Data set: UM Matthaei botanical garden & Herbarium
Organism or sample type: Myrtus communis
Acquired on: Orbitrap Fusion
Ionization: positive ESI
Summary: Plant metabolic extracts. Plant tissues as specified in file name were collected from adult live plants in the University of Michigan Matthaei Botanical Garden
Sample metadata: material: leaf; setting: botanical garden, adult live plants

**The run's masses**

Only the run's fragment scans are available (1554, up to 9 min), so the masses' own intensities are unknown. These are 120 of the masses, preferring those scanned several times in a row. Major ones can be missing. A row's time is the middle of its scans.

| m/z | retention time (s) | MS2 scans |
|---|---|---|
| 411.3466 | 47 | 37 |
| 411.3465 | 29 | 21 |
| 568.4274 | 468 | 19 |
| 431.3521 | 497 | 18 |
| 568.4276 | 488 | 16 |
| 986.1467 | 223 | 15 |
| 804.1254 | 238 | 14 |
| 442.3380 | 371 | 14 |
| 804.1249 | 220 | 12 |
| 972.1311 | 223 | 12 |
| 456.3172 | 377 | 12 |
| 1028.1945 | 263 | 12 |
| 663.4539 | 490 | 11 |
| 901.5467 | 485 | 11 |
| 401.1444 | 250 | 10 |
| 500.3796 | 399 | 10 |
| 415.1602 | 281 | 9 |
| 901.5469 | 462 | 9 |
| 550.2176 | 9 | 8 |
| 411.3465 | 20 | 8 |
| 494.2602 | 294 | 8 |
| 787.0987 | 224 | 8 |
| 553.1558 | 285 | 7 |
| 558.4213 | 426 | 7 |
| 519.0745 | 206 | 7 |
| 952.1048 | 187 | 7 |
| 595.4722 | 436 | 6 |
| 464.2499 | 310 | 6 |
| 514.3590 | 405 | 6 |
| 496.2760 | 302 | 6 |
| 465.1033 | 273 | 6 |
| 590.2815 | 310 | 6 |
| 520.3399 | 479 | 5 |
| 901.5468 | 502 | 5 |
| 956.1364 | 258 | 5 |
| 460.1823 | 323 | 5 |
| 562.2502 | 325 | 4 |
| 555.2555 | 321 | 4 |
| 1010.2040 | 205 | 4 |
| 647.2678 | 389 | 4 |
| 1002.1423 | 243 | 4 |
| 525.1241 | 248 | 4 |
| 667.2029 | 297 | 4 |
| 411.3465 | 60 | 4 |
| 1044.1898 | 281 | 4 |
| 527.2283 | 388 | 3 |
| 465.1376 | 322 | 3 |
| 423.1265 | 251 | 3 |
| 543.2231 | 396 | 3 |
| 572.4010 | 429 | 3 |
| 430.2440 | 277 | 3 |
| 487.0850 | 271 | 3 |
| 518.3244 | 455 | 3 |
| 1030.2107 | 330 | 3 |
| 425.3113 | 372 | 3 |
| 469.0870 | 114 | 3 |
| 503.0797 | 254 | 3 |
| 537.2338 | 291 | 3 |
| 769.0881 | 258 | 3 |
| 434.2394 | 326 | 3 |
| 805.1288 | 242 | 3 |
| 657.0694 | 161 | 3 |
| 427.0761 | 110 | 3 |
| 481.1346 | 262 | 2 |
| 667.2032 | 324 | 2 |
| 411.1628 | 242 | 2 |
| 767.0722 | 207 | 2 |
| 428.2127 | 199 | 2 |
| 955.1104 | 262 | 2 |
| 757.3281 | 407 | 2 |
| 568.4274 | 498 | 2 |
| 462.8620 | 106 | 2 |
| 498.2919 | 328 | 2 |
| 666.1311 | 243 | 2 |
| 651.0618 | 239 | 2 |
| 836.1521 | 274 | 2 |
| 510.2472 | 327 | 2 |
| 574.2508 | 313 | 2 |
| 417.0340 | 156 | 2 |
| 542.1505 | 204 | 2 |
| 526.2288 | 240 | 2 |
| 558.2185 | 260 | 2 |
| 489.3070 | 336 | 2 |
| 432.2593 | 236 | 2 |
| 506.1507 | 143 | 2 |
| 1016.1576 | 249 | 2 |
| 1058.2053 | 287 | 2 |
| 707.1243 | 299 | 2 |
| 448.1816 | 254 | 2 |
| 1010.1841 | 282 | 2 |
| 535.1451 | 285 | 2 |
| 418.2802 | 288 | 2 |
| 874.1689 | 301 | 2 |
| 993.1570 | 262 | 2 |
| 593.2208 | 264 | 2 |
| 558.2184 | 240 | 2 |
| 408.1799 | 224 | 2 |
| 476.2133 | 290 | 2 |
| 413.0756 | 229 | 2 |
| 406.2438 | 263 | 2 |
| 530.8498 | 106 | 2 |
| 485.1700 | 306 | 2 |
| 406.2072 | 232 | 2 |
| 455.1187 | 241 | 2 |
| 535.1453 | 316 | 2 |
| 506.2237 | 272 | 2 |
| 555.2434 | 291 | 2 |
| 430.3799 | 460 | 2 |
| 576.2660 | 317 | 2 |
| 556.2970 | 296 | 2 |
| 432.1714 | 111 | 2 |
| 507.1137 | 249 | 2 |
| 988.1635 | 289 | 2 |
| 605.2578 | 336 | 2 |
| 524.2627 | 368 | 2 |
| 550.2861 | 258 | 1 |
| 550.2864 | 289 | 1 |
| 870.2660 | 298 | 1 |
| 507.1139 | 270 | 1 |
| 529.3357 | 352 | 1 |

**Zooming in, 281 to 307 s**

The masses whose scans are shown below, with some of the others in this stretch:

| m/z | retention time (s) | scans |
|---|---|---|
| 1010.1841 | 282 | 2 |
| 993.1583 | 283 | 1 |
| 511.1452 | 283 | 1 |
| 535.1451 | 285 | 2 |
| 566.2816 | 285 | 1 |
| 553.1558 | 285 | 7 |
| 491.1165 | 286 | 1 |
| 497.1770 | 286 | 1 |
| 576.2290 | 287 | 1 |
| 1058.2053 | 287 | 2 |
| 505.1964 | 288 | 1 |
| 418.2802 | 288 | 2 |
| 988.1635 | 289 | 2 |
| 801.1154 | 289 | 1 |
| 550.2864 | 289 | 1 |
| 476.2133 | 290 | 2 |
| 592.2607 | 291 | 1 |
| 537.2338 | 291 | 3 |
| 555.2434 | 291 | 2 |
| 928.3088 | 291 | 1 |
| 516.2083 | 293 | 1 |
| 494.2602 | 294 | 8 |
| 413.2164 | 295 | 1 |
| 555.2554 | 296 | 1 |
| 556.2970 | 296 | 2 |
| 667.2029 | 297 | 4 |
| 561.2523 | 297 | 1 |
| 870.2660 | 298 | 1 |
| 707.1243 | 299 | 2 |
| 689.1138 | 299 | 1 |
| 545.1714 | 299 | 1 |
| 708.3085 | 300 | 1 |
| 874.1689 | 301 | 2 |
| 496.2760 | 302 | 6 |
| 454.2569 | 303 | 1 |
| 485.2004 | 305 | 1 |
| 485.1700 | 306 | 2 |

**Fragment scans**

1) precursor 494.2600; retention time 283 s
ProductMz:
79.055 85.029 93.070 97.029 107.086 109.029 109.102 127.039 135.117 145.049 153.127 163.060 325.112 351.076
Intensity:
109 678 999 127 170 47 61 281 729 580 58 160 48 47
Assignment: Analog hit: a known compound | CC1(C)C2CC=C(COC3OC(COC4OCC(O)(CO)C4O)C(O)C(O)C3O)C1C2 | [M+NH4]+ | delta +30.0106 | +CH2O. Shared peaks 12, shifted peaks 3. Ion C22H40NO11+, neutral C22H36O11. The link is tentative.
Peaks: 79.055 = C6H7+; 85.029 = C4H5O2+; 93.070 = C7H9+; 97.029 = C5H5O2+; 107.086 = C8H11+; 109.029 = C6H5O2+; 109.102 = C8H13+; 127.039 = C6H7O3+; 135.117 = C10H15+; 145.049 = C6H9O4+; 163.060 = C6H11O5+

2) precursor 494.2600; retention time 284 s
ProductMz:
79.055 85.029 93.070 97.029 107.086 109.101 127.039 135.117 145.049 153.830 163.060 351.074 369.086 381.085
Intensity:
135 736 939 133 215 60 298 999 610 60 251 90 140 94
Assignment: Ion C22H40NO11+, likely [M+NH4]+ of C22H36O11; structure open. Class: Prenol lipids.
Peaks: 79.055 = C6H7+; 85.029 = C4H5O2+; 93.070 = C7H9+; 97.029 = C5H5O2+; 107.086 = C8H11+; 109.101 = C8H13+; 127.039 = C6H7O3+; 135.117 = C10H15+; 145.049 = C6H9O4+; 163.060 = C6H11O5+

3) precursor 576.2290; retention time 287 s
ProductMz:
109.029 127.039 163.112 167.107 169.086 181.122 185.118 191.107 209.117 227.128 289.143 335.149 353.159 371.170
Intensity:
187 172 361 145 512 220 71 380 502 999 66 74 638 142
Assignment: C25H38NO14+ fits the precursor's mass; [M+NH4]+ of C25H34O14. Structure not assigned.
Peaks: 109.029 = C6H5O2+; 127.039 = C6H7O3+; 163.112 = C11H15O+; 167.107 = C10H15O2+; 169.086 = C9H13O3+; 181.122 = C11H17O2+; 185.118 = C10H17O3+; 191.107 = C12H15O2+; 209.117 = C12H17O3+; 227.128 = C12H19O4+; 289.143 = C17H21O4+; 335.149 = C18H23O6+; 353.159 = C18H25O7+; 371.170 = C18H27O8+

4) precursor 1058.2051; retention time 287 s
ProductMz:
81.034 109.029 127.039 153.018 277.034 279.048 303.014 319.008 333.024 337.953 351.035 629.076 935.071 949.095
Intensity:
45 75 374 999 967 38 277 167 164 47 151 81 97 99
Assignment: Ion C46H44NO28+, likely [M+NH4]+ of C46H40O28; structure open.
Peaks: 81.034 = C5H5O+; 109.029 = C6H5O2+; 127.039 = C6H7O3+; 153.018 = C7H5O4+; 277.034 = C13H9O7+; 333.024 = C15H9O9+; 351.035 = C15H11O10+

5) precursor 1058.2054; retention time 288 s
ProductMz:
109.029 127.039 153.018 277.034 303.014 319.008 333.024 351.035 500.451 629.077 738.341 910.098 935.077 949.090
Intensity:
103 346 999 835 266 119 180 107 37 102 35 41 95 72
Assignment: Ion C46H44NO28+, likely [M+NH4]+ of C46H40O28; structure open.
Peaks: 109.029 = C6H5O2+; 127.039 = C6H7O3+; 153.018 = C7H5O4+; 277.034 = C13H9O7+; 333.024 = C15H9O9+; 351.035 = C15H11O10+; 629.077 = C28H21O17+; 910.098 = C39H28NO25+

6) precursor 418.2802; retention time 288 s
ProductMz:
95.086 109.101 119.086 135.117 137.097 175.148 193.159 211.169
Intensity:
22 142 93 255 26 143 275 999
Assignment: Ion C21H40NO7+, likely [M+NH4]+ of C21H36O7; structure open.
Peaks: 109.101 = C8H13+; 119.086 = C9H11+; 135.117 = C10H15+; 175.148 = C13H19+; 193.159 = C13H21O+; 211.169 = C13H23O2+

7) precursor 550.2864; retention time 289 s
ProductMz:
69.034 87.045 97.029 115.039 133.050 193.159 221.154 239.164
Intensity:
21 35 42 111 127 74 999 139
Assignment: Best ion formula, uncertain: C25H44NO12+.
Peaks: 97.029 = C5H5O2+; 115.039 = C5H7O3+; 133.050 = C5H9O4+; 193.159 = C13H21O+; 221.154 = C14H21O2+; 239.164 = C14H23O3+

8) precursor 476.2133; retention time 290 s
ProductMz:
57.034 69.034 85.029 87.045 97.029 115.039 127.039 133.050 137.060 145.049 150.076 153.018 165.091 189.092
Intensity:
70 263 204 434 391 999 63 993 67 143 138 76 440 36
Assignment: Level 3: related to the [M+NH4]+ ion of a known compound, CC(C)=CCc1cc(OC2OC(COC3OCC(O)(CO)C3O)C(O)C(O)C2O)ccc1O, with -CH2 (-14.0157 Da). (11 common, 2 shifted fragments) That gives C21H30O11 ([M+NH4]+). The link is tentative.
Peaks: 57.034 = C3H5O+; 69.034 = C4H5O+; 85.029 = C4H5O2+; 87.045 = C4H7O2+; 97.029 = C5H5O2+; 115.039 = C5H7O3+; 127.039 = C6H7O3+; 133.050 = C5H9O4+; 145.049 = C6H9O4+; 150.076 = C5H12NO4+; 165.091 = C10H13O2+

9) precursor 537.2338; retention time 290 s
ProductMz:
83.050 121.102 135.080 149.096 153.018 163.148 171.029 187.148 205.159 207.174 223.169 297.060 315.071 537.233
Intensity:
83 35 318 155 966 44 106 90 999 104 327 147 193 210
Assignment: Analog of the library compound (CC1=C(CCC(C)OC2OC(COC(=O)c3cc(O)c(O)c(O)c3)C(O)C(O)C2O)C(C)(C)CC(=O)C1); mass difference +12.0000, +C. (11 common, 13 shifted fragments) Formula C27H36O11, [M+H]+. Treat the relationship as a lead only.
Peaks: 83.050 = C5H7O+; 121.102 = C9H13+; 135.080 = C9H11O+; 149.096 = C10H13O+; 153.018 = C7H5O4+; 163.148 = C12H19+; 171.029 = C7H7O5+; 187.148 = C14H19+; 205.159 = C14H21O+; 223.169 = C14H23O2+; 297.060 = C13H13O8+; 315.071 = C13H15O9+; 537.233 = C27H37O11+ (precursor)

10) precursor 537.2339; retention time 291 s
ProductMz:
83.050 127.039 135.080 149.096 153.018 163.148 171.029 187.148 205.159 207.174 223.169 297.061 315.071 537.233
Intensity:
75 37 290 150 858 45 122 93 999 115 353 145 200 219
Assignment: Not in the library, but it fragments like a known compound (CC1=C(CCC(C)OC2OC(COC(=O)c3cc(O)c(O)c(O)c3)C(O)C(O)C2O)C(C)(C)CC(=O)C1) offset by +12.0000 = +C. (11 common, 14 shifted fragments) Formula C27H36O11, [M+H]+. Treat the relationship as a lead only.
Peaks: 83.050 = C5H7O+; 127.039 = C6H7O3+; 135.080 = C9H11O+; 149.096 = C10H13O+; 153.018 = C7H5O4+; 163.148 = C12H19+; 171.029 = C7H7O5+; 187.148 = C14H19+; 205.159 = C14H21O+; 223.169 = C14H23O2+; 297.061 = C13H13O8+; 315.071 = C13H15O9+; 537.233 = C27H37O11+ (precursor)

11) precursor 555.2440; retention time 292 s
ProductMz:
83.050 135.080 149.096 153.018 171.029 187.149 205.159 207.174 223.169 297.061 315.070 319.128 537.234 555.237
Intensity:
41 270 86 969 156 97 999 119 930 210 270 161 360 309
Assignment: Ion C27H39O12+, likely [M+H]+ of C27H38O12; structure open.
Peaks: 83.050 = C5H7O+; 135.080 = C9H11O+; 149.096 = C10H13O+; 153.018 = C7H5O4+; 171.029 = C7H7O5+; 187.149 = C14H19+; 205.159 = C14H21O+; 207.174 = C14H23O+; 223.169 = C14H23O2+; 297.061 = C13H13O8+; 537.234 = C27H37O11+

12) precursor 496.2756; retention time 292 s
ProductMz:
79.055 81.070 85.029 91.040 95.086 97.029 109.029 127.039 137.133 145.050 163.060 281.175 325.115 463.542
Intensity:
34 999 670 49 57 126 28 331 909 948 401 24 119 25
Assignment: Tentatively Jasminoside N, CC(C)=CCCC(C)=CCOC1OC(COC2OC(CO)C(O)C(O)C2O)C(O)C(O)C1O or a related isomer (C22H38O11, [M+NH4]+). Class: Prenol lipids.
Peaks: 81.070 = C6H9+; 85.029 = C4H5O2+; 91.040 = C3H7O3+; 95.086 = C7H11+; 97.029 = C5H5O2+; 127.039 = C6H7O3+; 137.133 = C10H17+; 145.050 = C6H9O4+; 163.060 = C6H11O5+; 325.115 = C12H21O10+
Structure candidates for C22H38O11 [M+NH4]+, most likely first: Jasminoside N, CC(C)=CCCC(C)=CCOC1OC(COC2OC(CO)C(O)C(O)C2O)C(O)C(O)C1O (12%); C=CC(C)(CCC=C(C)C)OC1OC(CO)C(OC2OC(CO)C(O)C(O)C2O)C(O)C1O (9%); CC(C)=CCCC(C)=CCOC1OC(CO)C(OC2OC(CO)C(O)C(O)C2O)C(O)C1O (6%); C=CC(C)(CCC=C(C)C)OC1OC(COC2OC(CO)C(O)C(O)C2O)C(O)C(O)C1O (in silico) (3%); none of these (70%)

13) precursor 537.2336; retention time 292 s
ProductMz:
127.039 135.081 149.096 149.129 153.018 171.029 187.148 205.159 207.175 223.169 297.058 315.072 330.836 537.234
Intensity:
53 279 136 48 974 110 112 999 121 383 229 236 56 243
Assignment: Elutes with scan 11, and the two masses fit one molecule, C27H38O12, as [M+H]+ there and [M+H-H2O]+ here. So this ion is probably C27H37O11+.
Peaks: 127.039 = C6H7O3+; 135.081 = C9H11O+; 149.096 = C10H13O+; 153.018 = C7H5O4+; 171.029 = C7H7O5+; 187.148 = C14H19+; 205.159 = C14H21O+; 223.169 = C14H23O2+; 315.072 = C13H15O9+; 537.234 = C27H37O11+ (precursor)

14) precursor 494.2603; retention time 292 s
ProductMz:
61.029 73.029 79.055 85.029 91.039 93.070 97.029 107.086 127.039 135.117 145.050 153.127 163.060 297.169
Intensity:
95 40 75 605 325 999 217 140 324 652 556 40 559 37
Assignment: Level 3: related to the [M+NH4]+ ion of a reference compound, CC1(C)C2CC=C(COC3OC(COC4OCC(O)(CO)C4O)C(O)C(O)C3O)C1C2, with +CH2O (+30.0106 Da). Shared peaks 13, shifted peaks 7. Formula C22H36O11, [M+NH4]+. The formula is firmer than the structure.
Peaks: 61.029 = C2H5O2+; 73.029 = C3H5O2+; 79.055 = C6H7+; 85.029 = C4H5O2+; 91.039 = C3H7O3+; 93.070 = C7H9+; 97.029 = C5H5O2+; 107.086 = C8H11+; 127.039 = C6H7O3+; 135.117 = C10H15+; 145.050 = C6H9O4+; 163.060 = C6H11O5+

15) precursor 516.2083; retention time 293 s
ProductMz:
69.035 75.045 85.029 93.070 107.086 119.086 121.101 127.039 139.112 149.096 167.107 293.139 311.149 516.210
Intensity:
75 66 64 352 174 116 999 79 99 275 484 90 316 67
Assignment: Ion C23H34NO12+, likely [M+NH4]+ of C23H30O12; structure open. Class: Saccharolipids.
Peaks: 69.035 = C4H5O+; 75.045 = C3H7O2+; 85.029 = C4H5O2+; 93.070 = C7H9+; 107.086 = C8H11+; 119.086 = C9H11+; 121.101 = C9H13+; 127.039 = C6H7O3+; 139.112 = C9H15O+; 149.096 = C10H13O+; 167.107 = C10H15O2+; 293.139 = C16H21O5+; 311.149 = C16H23O6+; 516.210 = C23H34NO12+ (precursor)
Structure candidates for C23H30O12 [M+NH4]+, most likely first: Eucaglobulin, CC(C)(O)C1CC=C(C(=O)OCC2OC(OC(=O)c3cc(O)c(O)c(O)c3)C(O)C(O)C2O)CC1 (26%); Eucalmaidin B, CC(C)(O)C1CC=C(C(=O)OCC2OC(Oc3c(O)cc(C(=O)O)cc3O)C(O)C(O)C2O)CC1 (10%); cypellocarpin A, CC(C)(O)C1CC=C(C(=O)OCC2OC(Oc3cc(C(=O)O)cc(O)c3O)C(O)C(O)C2O)CC1 (9%); none of these (55%)

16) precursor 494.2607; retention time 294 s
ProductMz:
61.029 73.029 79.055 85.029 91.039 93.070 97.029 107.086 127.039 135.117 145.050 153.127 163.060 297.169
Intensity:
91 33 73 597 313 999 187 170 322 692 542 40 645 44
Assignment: Ion C22H40NO11+, likely [M+NH4]+ of C22H36O11; structure open. Class: Prenol lipids.
Peaks: 61.029 = C2H5O2+; 79.055 = C6H7+; 85.029 = C4H5O2+; 91.039 = C3H7O3+; 93.070 = C7H9+; 97.029 = C5H5O2+; 107.086 = C8H11+; 127.039 = C6H7O3+; 135.117 = C10H15+; 145.050 = C6H9O4+; 163.060 = C6H11O5+; 297.169 = C16H25O5+

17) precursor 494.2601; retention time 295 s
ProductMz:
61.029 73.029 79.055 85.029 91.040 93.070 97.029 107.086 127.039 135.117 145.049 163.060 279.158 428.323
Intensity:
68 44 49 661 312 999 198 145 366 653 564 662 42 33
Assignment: Ion C22H40NO11+, likely [M+NH4]+ of C22H36O11; structure open.
Peaks: 61.029 = C2H5O2+; 73.029 = C3H5O2+; 79.055 = C6H7+; 85.029 = C4H5O2+; 91.040 = C3H7O3+; 93.070 = C7H9+; 97.029 = C5H5O2+; 107.086 = C8H11+; 127.039 = C6H7O3+; 135.117 = C10H15+; 145.049 = C6H9O4+; 163.060 = C6H11O5+

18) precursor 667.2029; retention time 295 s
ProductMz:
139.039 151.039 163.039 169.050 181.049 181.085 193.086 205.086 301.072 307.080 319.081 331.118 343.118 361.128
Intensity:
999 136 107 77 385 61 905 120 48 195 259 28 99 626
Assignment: Ion C34H35O14+, likely [M+H]+ of C34H34O14; structure open. Class: Flavonoids.
Peaks: 139.039 = C7H7O3+; 151.039 = C8H7O3+; 163.039 = C9H7O3+; 169.050 = C8H9O4+; 181.049 = C9H9O4+; 193.086 = C11H13O3+; 205.086 = C12H13O3+; 301.072 = C16H13O6+; 319.081 = C16H15O7+; 343.118 = C19H19O6+; 361.128 = C19H21O7+

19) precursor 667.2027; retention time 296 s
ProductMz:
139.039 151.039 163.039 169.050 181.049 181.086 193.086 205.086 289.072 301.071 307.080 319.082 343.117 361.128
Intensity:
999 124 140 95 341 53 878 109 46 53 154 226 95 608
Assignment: Ion C34H35O14+, likely [M+H]+ of C34H34O14; structure open. Class: Flavonoids.
Peaks: 139.039 = C7H7O3+; 151.039 = C8H7O3+; 163.039 = C9H7O3+; 169.050 = C8H9O4+; 181.049 = C9H9O4+; 181.086 = C10H13O3+; 193.086 = C11H13O3+; 205.086 = C12H13O3+; 289.072 = C15H13O6+; 301.071 = C16H13O6+; 319.082 = C16H15O7+; 361.128 = C19H21O7+

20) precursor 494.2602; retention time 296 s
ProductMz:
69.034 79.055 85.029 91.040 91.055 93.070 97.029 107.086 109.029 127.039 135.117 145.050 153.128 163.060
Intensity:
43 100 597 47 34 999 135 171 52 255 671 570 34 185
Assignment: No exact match. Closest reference: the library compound, CC1(C)C2CC=C(COC3OC(COC4OCC(O)(CO)C4O)C(O)C(O)C3O)C1C2 ([M+NH4]+ 464.2490), shifted by +30.0106 (+CH2O). (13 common, 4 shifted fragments) Formula C22H36O11, [M+NH4]+. The link is tentative.
Peaks: 69.034 = C4H5O+; 79.055 = C6H7+; 85.029 = C4H5O2+; 91.040 = C3H7O3+; 91.055 = C7H7+; 93.070 = C7H9+; 97.029 = C5H5O2+; 107.086 = C8H11+; 109.029 = C6H5O2+; 127.039 = C6H7O3+; 135.117 = C10H15+; 145.050 = C6H9O4+; 163.060 = C6H11O5+

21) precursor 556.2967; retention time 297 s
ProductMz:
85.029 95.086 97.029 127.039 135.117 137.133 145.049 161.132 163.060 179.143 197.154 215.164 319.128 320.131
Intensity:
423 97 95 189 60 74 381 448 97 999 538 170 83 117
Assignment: Ion C24H46NO13+, likely [M+NH4]+ of C24H42O13; structure open.
Peaks: 85.029 = C4H5O2+; 95.086 = C7H11+; 97.029 = C5H5O2+; 127.039 = C6H7O3+; 135.117 = C10H15+; 137.133 = C10H17+; 145.049 = C6H9O4+; 161.132 = C12H17+; 163.060 = C6H11O5+; 179.143 = C12H19O+; 197.154 = C12H21O2+; 215.164 = C12H23O3+

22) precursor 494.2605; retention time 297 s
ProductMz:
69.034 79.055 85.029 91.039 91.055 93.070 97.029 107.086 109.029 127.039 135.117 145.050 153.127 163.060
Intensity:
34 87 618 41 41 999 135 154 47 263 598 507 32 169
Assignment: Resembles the [M+NH4]+ spectrum of a known compound (CC1(C)C2CC=C(COC3OC(COC4OCC(O)(CO)C4O)C(O)C(O)C3O)C1C2, m/z 464.2490); the precursor differs by +CH2O. (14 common, 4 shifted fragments) Ion C22H40NO11+, neutral C22H36O11. The formula is firmer than the structure.
Peaks: 69.034 = C4H5O+; 79.055 = C6H7+; 85.029 = C4H5O2+; 91.039 = C3H7O3+; 91.055 = C7H7+; 93.070 = C7H9+; 97.029 = C5H5O2+; 107.086 = C8H11+; 109.029 = C6H5O2+; 127.039 = C6H7O3+; 135.117 = C10H15+; 145.050 = C6H9O4+; 163.060 = C6H11O5+

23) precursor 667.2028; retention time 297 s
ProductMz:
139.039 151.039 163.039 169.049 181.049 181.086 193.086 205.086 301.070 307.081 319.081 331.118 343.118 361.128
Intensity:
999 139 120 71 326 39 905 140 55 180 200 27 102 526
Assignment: Ion C34H35O14+, likely [M+H]+ of C34H34O14; structure open. Class: Flavonoids.
Peaks: 139.039 = C7H7O3+; 151.039 = C8H7O3+; 163.039 = C9H7O3+; 169.049 = C8H9O4+; 181.049 = C9H9O4+; 193.086 = C11H13O3+; 205.086 = C12H13O3+; 301.070 = C16H13O6+; 307.081 = C15H15O7+; 319.081 = C16H15O7+; 343.118 = C19H19O6+; 361.128 = C19H21O7+

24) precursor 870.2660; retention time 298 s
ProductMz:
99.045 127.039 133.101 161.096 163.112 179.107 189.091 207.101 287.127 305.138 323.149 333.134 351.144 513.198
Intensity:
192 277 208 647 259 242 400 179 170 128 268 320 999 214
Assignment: Low-mass fragments fit 133.101 C10H13+, 127.039 C6H7O3+, 99.045 C5H7O2+.

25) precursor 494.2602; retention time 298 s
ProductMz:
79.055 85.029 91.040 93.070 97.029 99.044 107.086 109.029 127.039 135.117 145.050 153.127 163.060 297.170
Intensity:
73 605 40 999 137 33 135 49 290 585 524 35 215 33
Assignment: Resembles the [M+NH4]+ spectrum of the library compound (CC1(C)C2CC=C(COC3OC(COC4OCC(O)(CO)C4O)C(O)C(O)C3O)C1C2, m/z 464.2490); the precursor differs by +CH2O. 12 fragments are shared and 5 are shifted. That gives C22H36O11 ([M+NH4]+). The formula is firmer than the structure.
Peaks: 79.055 = C6H7+; 85.029 = C4H5O2+; 91.040 = C3H7O3+; 93.070 = C7H9+; 97.029 = C5H5O2+; 99.044 = C5H7O2+; 107.086 = C8H11+; 109.029 = C6H5O2+; 127.039 = C6H7O3+; 135.117 = C10H15+; 145.050 = C6H9O4+; 163.060 = C6H11O5+

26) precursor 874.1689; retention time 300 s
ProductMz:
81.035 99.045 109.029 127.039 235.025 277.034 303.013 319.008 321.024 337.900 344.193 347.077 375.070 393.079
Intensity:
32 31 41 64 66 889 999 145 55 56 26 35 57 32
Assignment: Ion C38H36NO23+, likely [M+NH4]+ of C38H32O23; structure open. Class: Tannins.
Peaks: 109.029 = C6H5O2+; 127.039 = C6H7O3+; 235.025 = C11H7O6+; 277.034 = C13H9O7+; 321.024 = C14H9O9+

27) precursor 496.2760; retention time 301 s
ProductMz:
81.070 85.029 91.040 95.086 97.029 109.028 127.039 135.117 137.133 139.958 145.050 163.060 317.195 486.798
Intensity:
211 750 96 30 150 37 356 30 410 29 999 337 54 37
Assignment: Ion C22H42NO11+, likely [M+NH4]+ of C22H38O11; structure open.
Peaks: 81.070 = C6H9+; 85.029 = C4H5O2+; 91.040 = C3H7O3+; 97.029 = C5H5O2+; 127.039 = C6H7O3+; 137.133 = C10H17+; 145.050 = C6H9O4+; 163.060 = C6H11O5+

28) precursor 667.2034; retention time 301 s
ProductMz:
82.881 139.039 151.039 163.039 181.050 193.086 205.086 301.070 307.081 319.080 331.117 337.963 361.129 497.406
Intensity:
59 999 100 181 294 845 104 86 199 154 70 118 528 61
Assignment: Ion C34H35O14+, likely [M+H]+ of C34H34O14; structure open. Class: Flavonoids.
Peaks: 139.039 = C7H7O3+; 151.039 = C8H7O3+; 163.039 = C9H7O3+; 181.050 = C9H9O4+; 193.086 = C11H13O3+; 205.086 = C12H13O3+; 307.081 = C15H15O7+; 331.117 = C18H19O6+; 361.129 = C19H21O7+

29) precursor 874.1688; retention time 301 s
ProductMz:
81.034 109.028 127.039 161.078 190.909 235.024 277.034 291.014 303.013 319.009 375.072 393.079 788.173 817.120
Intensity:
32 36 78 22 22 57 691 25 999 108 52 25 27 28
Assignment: Ion C38H36NO23+, likely [M+NH4]+ of C38H32O23; structure open. Class: Tannins.
Peaks: 127.039 = C6H7O3+; 235.024 = C11H7O6+; 277.034 = C13H9O7+; 375.072 = C18H15O9+

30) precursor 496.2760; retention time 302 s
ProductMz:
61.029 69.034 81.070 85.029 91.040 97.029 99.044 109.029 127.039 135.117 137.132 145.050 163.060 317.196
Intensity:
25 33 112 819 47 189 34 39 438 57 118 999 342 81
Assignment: Ion C22H42NO11+, likely [M+NH4]+ of C22H38O11; structure open. Class: Prenol lipids.
Peaks: 81.070 = C6H9+; 85.029 = C4H5O2+; 91.040 = C3H7O3+; 97.029 = C5H5O2+; 127.039 = C6H7O3+; 135.117 = C10H15+; 137.132 = C10H17+; 145.050 = C6H9O4+; 163.060 = C6H11O5+; 317.196 = C16H29O6+

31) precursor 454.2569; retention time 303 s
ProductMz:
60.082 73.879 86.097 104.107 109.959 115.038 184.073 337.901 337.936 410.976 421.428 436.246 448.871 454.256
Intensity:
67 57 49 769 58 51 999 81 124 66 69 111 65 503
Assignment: Ion C20H41NO8P+, likely [M+H]+ of C20H40NO8P; structure open. Class: Glycerophospholipids.
Peaks: 60.082 = C3H10N+; 86.097 = C5H12N+; 104.107 = C5H14NO+; 184.073 = C5H15NO4P+; 436.246 = C20H39NO7P+; 454.256 = C20H41NO8P+ (precursor)

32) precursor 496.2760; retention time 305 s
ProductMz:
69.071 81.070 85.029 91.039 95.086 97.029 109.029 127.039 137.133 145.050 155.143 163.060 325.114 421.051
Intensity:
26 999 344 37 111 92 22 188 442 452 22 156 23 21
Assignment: Tentatively Jasminoside N, CC(C)=CCCC(C)=CCOC1OC(COC2OC(CO)C(O)C(O)C2O)C(O)C(O)C1O or a related isomer (C22H38O11, [M+NH4]+). Class: Prenol lipids.
Peaks: 81.070 = C6H9+; 85.029 = C4H5O2+; 95.086 = C7H11+; 97.029 = C5H5O2+; 127.039 = C6H7O3+; 137.133 = C10H17+; 145.050 = C6H9O4+; 163.060 = C6H11O5+
Structure candidates for C22H38O11 [M+NH4]+, most likely first: Jasminoside N, CC(C)=CCCC(C)=CCOC1OC(COC2OC(CO)C(O)C(O)C2O)C(O)C(O)C1O (12%); C=CC(C)(CCC=C(C)C)OC1OC(CO)C(OC2OC(CO)C(O)C(O)C2O)C(O)C1O (9%); CC(C)=CCCC(C)=CCOC1OC(CO)C(OC2OC(CO)C(O)C(O)C2O)C(O)C1O (6%); C=CC(C)(CCC=C(C)C)OC1OC(COC2OC(CO)C(O)C(O)C2O)C(O)C(O)C1O (in silico) (3%); none of these (70%)

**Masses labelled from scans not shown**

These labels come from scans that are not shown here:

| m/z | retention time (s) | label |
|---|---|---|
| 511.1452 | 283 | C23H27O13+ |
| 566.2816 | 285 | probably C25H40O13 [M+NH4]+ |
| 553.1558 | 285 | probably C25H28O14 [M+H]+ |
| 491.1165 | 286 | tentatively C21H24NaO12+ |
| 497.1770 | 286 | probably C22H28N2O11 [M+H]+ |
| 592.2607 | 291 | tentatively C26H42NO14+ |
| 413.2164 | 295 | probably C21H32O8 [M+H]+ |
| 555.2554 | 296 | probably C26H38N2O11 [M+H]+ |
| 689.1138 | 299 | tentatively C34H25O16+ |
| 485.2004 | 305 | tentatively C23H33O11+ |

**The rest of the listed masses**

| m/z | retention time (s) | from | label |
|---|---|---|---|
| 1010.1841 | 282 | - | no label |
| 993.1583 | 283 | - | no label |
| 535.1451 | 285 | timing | probably [M+H-H2O]+ of the molecule that gives 553.1558 (C25H28O14) |
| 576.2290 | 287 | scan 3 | probably C25H34O14 [M+NH4]+ |
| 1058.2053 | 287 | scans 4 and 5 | probably C46H40O28 [M+NH4]+ |
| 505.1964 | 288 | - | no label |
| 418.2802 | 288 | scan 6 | probably C21H36O7 [M+NH4]+ |
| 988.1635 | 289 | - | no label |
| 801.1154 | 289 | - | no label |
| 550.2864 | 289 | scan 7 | tentatively C25H44NO12+ |
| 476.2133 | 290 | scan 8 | probably C21H30O11 [M+NH4]+ |
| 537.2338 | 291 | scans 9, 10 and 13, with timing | probably [M+H-H2O]+ of the molecule that gives 555.2434 (C27H38O12) |
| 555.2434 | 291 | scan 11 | probably C27H38O12 [M+H]+ |
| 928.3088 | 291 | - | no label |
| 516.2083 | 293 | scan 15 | probably C23H30O12 [M+NH4]+ |
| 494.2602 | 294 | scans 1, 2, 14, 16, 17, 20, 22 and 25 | probably C22H36O11 [M+NH4]+ |
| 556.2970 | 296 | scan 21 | probably C24H42O13 [M+NH4]+ |
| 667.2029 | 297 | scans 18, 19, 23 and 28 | probably C34H34O14 [M+H]+ |
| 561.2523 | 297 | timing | probably [M+Na]+ of the molecule that gives 556.2970 (C24H42O13) |
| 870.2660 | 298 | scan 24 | no label |
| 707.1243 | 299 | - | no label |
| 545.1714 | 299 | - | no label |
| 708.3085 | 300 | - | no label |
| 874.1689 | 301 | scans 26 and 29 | probably C38H32O23 [M+NH4]+ |
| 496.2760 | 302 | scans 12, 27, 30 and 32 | tentatively Jasminoside N or an isomer, C22H38O11 [M+NH4]+ |
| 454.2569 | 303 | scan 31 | probably C20H40NO8P [M+H]+ |
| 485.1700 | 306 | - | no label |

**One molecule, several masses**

- At 285 s, 2 masses probably come from one molecule, C25H28O14: 553.1558 [M+H]+ and 535.1451 [M+H-H2O]+.
- At 291 s, 2 masses probably come from one molecule, C27H38O12: 555.2434 [M+H]+ and 537.2338 [M+H-H2O]+.
- At 296 s, 2 masses probably come from one molecule, C24H42O13: 556.2970 [M+NH4]+ and 561.2523 [M+Na]+.